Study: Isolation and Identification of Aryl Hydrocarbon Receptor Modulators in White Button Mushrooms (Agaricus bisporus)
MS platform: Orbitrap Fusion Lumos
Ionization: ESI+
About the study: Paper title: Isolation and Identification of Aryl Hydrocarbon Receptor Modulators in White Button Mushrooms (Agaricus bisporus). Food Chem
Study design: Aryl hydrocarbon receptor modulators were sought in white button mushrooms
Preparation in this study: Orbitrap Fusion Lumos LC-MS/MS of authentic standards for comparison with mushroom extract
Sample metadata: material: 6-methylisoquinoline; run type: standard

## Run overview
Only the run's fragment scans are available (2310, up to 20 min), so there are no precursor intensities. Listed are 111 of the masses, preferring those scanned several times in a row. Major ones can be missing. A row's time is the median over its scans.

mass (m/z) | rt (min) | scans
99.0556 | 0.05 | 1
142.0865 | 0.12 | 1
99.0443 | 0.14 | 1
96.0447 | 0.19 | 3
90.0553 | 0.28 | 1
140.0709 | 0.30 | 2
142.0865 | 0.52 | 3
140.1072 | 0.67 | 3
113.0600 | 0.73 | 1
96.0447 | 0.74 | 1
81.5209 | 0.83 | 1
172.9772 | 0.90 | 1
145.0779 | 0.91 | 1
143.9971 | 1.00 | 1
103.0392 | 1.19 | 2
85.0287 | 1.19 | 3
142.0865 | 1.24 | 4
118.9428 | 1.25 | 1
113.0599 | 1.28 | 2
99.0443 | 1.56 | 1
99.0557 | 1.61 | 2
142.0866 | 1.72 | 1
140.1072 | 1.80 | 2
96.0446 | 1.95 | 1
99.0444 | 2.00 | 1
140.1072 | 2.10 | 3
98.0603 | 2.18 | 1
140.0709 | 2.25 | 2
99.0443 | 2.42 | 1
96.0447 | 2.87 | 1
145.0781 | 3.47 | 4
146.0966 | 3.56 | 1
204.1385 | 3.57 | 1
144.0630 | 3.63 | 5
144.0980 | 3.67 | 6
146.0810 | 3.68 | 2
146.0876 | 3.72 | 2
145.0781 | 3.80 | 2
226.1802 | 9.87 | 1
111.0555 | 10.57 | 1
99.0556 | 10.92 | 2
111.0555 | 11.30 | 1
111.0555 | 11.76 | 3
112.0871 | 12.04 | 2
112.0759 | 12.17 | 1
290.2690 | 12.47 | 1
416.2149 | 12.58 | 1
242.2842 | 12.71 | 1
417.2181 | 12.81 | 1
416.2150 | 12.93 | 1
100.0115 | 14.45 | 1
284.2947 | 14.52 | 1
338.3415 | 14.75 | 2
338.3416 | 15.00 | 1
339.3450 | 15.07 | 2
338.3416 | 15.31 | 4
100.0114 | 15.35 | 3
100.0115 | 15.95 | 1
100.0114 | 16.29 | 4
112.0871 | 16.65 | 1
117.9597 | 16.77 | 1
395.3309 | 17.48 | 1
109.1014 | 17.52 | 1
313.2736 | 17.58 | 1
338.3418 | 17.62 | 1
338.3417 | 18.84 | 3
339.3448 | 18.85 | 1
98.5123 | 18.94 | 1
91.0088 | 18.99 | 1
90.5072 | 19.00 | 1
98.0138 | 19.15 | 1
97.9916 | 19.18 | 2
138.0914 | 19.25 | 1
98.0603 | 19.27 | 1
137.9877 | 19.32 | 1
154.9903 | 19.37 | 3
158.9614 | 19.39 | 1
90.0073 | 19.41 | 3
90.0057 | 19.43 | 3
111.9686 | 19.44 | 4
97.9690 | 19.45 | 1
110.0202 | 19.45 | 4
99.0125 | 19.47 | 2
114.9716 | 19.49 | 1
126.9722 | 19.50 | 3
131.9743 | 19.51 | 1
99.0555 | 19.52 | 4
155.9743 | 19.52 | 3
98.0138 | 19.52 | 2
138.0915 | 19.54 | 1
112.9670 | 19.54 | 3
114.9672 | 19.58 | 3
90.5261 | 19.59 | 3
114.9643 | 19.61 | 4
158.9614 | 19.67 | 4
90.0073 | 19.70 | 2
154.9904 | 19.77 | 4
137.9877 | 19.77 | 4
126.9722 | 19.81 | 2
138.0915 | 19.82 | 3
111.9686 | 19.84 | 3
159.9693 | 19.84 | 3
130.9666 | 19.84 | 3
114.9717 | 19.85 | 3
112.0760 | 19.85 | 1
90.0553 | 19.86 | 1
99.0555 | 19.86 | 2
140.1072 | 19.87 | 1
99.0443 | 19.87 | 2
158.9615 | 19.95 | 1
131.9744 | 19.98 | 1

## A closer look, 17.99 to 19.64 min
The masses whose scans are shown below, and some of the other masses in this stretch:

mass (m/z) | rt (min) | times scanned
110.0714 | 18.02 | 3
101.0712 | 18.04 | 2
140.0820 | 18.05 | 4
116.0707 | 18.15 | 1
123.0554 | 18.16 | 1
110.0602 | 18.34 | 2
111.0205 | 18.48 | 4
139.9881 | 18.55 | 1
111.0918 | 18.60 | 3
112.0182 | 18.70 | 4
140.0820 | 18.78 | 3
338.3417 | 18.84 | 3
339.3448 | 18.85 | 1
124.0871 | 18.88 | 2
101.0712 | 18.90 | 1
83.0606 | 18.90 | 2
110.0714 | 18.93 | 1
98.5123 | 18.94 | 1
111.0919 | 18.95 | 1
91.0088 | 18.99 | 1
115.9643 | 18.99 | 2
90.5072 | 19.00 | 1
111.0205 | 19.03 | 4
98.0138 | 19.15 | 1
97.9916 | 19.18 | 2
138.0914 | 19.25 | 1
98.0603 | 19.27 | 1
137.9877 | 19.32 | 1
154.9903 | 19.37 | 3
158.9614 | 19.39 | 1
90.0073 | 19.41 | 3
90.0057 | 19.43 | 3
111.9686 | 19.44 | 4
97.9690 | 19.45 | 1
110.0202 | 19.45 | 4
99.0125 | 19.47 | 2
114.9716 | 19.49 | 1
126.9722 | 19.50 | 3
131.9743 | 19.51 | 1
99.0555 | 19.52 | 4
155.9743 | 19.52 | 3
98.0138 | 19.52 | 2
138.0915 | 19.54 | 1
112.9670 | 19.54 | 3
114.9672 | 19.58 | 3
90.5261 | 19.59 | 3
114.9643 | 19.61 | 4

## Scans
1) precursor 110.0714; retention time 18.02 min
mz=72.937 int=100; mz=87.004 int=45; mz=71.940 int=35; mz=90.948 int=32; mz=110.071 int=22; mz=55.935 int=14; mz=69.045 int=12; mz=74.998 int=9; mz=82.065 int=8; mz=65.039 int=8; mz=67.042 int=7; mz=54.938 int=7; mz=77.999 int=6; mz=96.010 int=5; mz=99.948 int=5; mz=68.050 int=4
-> Tentative composition C5H8N3+. Possibly formed in the source. Some main peaks are unassigned, so the spectrum may be mixed.

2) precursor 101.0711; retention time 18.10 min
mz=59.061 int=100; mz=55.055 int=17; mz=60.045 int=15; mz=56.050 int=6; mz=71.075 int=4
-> C4H9N2O+; most likely C4H8N2O as [M+H]+. No structure assigned. Estimated probability 0.89.
Fragment ions: 60.045 = C2H6NO+ (loss of C2H3N); 59.061 = C2H7N2+ (loss of C2H2O); 56.050 = C3H6N+ (loss of CH3NO)

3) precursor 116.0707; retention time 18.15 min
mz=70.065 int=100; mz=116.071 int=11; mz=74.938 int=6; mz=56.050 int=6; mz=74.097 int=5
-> Likely Proline, O=C(O)C1CCCN1 or a close isomer (C5H9NO2, [M+H]+). Estimated probability 0.79. Likely class: Carboxylic acids and derivatives.
Fragment ions: 116.071 = precursor; 70.065 = C4H8N+ (loss of CH2O2); 56.050 = C3H6N+ (loss of C2H4O2)
Chance of each structure for C5H9NO2 [M+H]+: Proline, O=C(O)C1CCCN1 (39%); 2-(prop-1-enylamino)acetic acid, CC=CNCC(=O)O (3%); something else (58%)

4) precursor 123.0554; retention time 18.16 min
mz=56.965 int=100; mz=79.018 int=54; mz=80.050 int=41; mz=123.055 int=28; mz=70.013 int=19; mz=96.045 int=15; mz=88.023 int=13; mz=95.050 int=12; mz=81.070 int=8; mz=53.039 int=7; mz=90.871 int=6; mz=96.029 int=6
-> Composition C6H7N2O+; not identified further.

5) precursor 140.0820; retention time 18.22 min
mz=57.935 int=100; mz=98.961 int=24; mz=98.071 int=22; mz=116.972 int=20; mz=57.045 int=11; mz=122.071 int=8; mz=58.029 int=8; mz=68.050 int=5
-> C6H10N3O+; most likely C6H9N3O as [M+H]+. No structure assigned. Some main peaks are unassigned, so the spectrum may be mixed.

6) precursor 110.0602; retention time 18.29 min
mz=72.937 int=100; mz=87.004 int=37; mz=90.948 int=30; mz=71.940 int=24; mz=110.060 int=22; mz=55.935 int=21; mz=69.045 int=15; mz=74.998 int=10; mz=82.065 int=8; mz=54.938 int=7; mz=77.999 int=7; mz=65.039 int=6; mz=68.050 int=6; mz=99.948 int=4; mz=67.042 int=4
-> Tentative composition C6H8NO+. Some main peaks are unassigned, so the spectrum may be mixed.

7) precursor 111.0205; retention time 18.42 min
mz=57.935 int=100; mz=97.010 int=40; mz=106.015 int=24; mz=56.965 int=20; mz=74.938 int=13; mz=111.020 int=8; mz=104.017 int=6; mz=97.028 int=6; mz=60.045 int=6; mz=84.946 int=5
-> Likely inorganic or metal-containing ion. A better scan would help confirm this. Estimated probability 0.78.

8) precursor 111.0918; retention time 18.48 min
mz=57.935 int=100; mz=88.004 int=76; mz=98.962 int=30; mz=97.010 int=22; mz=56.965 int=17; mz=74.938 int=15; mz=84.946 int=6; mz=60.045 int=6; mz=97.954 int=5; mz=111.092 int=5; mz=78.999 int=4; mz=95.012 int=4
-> Tentative composition C6H11N2+. A better scan would help confirm this. Some main peaks are unassigned, so the spectrum may be mixed.

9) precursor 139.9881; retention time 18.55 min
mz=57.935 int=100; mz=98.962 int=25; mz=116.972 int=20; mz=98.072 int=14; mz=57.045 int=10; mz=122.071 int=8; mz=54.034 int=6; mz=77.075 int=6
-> Likely inorganic or metal-containing ion. Estimated probability 0.80.

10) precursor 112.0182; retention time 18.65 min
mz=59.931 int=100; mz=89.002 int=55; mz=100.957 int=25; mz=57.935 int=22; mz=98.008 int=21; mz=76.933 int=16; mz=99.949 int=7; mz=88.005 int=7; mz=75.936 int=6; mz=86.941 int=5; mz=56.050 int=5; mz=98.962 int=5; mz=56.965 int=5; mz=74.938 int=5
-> Likely inorganic or metal-containing ion. Estimated probability 0.80.

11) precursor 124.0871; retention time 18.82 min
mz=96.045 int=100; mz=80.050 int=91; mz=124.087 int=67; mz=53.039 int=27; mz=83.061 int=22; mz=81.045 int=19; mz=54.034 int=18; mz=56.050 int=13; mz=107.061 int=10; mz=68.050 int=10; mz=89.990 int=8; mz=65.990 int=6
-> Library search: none. No formula scored well. Precursor loses NH3 to 107.061. Fragments with one fitting formula: 107.061 C6H7N2+, 83.061 C4H7N2+, 81.045 C4H5N2+, 80.050 C5H6N+, 68.050 C4H6N+, 56.050 C3H6N+, 54.034 C3H4N+, 53.039 C4H5+.

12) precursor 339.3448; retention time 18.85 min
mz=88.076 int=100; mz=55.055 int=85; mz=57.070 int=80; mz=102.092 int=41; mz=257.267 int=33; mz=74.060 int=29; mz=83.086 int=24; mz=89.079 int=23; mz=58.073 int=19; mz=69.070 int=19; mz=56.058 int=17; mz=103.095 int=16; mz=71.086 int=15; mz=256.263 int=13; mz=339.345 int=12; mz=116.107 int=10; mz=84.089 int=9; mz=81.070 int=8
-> Probably FA 22:1 amide, C22H43NO, as [M+H]+. What was isolated is the M+1 isotope of that ion. Estimated probability 0.76.

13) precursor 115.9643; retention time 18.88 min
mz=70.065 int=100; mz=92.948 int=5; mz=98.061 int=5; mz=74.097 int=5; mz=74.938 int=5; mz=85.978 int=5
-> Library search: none. No formula scored well.

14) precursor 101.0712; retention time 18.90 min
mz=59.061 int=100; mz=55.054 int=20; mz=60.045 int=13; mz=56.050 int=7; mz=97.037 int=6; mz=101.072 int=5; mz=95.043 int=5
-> C4H9N2O+; most likely C4H8N2O as [M+H]+. No structure assigned. Estimated probability 0.80. Likely class: Carboxylic acids and derivatives.
Fragment ions: 101.072 = precursor; 60.045 = C2H6NO+ (loss of C2H3N); 59.061 = C2H7N2+ (loss of C2H2O); 56.050 = C3H6N+ (loss of CH3NO)
Chance of each structure for C4H8N2O [M+H]+: N-(1-aminoethylidene)acetamide, CC(=O)N=C(C)N (20%); N-(methyliminomethyl)acetamide, CN=CNC(C)=O (5%); something else (75%)

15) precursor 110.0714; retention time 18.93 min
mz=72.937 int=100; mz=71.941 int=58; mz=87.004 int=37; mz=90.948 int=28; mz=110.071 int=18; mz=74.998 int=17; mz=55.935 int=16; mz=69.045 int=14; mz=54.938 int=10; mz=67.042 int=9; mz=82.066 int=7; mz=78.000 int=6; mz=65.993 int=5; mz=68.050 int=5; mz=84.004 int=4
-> Composition C5H8N3+; not identified further. Possibly formed in the source. Some main peaks are unassigned, so the spectrum may be mixed.

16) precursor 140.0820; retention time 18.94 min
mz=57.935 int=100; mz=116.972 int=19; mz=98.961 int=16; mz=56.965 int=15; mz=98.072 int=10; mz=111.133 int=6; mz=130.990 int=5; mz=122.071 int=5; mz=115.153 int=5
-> C6H10N3O+; most likely C6H9N3O as [M+H]+. No structure assigned. Some main peaks are unassigned, so the spectrum may be mixed.

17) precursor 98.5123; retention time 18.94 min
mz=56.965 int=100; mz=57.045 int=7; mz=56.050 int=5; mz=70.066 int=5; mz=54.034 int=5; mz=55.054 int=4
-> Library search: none. No formula scored well.

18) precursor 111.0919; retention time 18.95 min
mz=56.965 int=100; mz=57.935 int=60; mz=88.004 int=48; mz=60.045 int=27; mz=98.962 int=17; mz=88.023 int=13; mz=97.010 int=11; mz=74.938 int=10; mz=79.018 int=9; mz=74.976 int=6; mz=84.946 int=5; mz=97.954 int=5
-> Tentative composition C6H11N2+. A better scan would help confirm this. Some main peaks are unassigned, so the spectrum may be mixed.

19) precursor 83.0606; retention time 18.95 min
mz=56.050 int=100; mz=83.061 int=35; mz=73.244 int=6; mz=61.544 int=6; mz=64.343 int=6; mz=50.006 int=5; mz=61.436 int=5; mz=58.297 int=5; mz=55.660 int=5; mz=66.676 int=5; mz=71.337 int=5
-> Composition C4H7N2+; not identified further. Possibly formed in the source. Estimated probability 0.91.
Fragment ions: 83.061 = precursor; 56.050 = C3H6N+ (loss of HCN)

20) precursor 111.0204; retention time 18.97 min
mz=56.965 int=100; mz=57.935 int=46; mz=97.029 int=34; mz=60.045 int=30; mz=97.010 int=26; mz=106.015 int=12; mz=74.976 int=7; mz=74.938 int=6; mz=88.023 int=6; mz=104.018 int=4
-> Likely inorganic or metal-containing ion. A better scan would help confirm this. Estimated probability 0.78.

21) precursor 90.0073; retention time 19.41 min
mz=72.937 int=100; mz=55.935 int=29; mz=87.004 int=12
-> Likely inorganic or metal-containing ion. Estimated probability 0.80.

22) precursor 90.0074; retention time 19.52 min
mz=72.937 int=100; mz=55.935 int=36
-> Likely inorganic or metal-containing ion. Estimated probability 0.80.

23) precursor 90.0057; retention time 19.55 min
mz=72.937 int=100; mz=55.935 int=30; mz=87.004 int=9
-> Likely inorganic or metal-containing ion. Estimated probability 0.80.

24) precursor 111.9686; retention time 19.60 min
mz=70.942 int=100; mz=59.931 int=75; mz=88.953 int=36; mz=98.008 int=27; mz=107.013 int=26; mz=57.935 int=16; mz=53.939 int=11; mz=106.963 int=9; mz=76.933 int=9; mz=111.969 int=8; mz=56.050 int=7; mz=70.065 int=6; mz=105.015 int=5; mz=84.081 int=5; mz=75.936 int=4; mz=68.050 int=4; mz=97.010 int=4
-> Likely inorganic or metal-containing ion. Estimated probability 0.80.

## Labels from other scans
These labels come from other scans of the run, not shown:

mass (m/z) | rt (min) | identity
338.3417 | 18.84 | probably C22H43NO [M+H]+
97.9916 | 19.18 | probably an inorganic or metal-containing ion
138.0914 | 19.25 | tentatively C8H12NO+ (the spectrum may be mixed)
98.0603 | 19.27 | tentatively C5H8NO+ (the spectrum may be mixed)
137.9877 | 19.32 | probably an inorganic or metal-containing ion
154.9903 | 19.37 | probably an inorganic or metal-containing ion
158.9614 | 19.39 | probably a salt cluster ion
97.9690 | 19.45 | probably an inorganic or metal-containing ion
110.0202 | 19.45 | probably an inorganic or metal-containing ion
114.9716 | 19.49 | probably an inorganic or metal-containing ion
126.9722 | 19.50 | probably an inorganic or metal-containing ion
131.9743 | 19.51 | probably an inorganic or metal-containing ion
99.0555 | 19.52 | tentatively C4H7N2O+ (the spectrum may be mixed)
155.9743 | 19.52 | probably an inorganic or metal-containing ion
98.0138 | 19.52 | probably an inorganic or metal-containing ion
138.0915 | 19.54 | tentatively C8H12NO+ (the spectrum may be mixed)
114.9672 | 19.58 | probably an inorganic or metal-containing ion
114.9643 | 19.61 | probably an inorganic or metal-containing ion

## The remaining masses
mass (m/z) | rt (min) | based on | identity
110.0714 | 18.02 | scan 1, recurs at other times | tentatively C5H8N3+ (the spectrum may be mixed) (perhaps background, or a peak's tail)
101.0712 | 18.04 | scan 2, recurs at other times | probably C4H8N2O [M+H]+ (perhaps background, or a peak's tail)
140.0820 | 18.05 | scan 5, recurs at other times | probably C6H9N3O [M+H]+ (the spectrum may be mixed) (perhaps background, or a peak's tail)
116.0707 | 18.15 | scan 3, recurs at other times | likely Proline or an isomer, C5H9NO2 [M+H]+ (perhaps background, or a peak's tail)
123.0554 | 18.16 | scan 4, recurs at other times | probably C6H7N2O+ (perhaps background, or a peak's tail)
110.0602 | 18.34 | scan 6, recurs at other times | tentatively C6H8NO+ (the spectrum may be mixed) (perhaps background, or a peak's tail)
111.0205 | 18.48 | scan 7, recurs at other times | probably an inorganic or metal-containing ion (perhaps background, or a peak's tail)
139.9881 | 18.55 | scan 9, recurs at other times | probably an inorganic or metal-containing ion (perhaps background, or a peak's tail)
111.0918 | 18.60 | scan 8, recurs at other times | tentatively C6H11N2+ (the spectrum may be mixed) (perhaps background, or a peak's tail)
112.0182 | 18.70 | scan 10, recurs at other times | probably an inorganic or metal-containing ion (perhaps background, or a peak's tail)
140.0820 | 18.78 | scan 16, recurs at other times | probably C6H9N3O [M+H]+ (the spectrum may be mixed) (perhaps background, or a peak's tail)
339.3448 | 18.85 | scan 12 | perhaps an isotope peak of C22H44NO+
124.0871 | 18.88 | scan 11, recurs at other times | unassigned (perhaps background, or a peak's tail)
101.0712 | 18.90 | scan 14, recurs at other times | probably C4H8N2O [M+H]+ (perhaps background, or a peak's tail)
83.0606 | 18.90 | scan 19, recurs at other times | probably C4H7N2+ (perhaps background, or a peak's tail)
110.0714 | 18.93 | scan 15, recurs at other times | probably C5H8N3+ (the spectrum may be mixed) (perhaps background, or a peak's tail)
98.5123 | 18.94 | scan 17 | unassigned
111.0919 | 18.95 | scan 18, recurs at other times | tentatively C6H11N2+ (the spectrum may be mixed) (perhaps background, or a peak's tail)
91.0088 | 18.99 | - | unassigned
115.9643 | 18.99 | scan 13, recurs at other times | unassigned (perhaps background, or a peak's tail)
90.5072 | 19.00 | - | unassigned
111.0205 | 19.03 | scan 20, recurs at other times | probably an inorganic or metal-containing ion (perhaps background, or a peak's tail)
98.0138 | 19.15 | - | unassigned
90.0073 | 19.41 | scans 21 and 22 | probably an inorganic or metal-containing ion
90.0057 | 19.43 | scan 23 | probably an inorganic or metal-containing ion
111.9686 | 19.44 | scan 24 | probably an inorganic or metal-containing ion
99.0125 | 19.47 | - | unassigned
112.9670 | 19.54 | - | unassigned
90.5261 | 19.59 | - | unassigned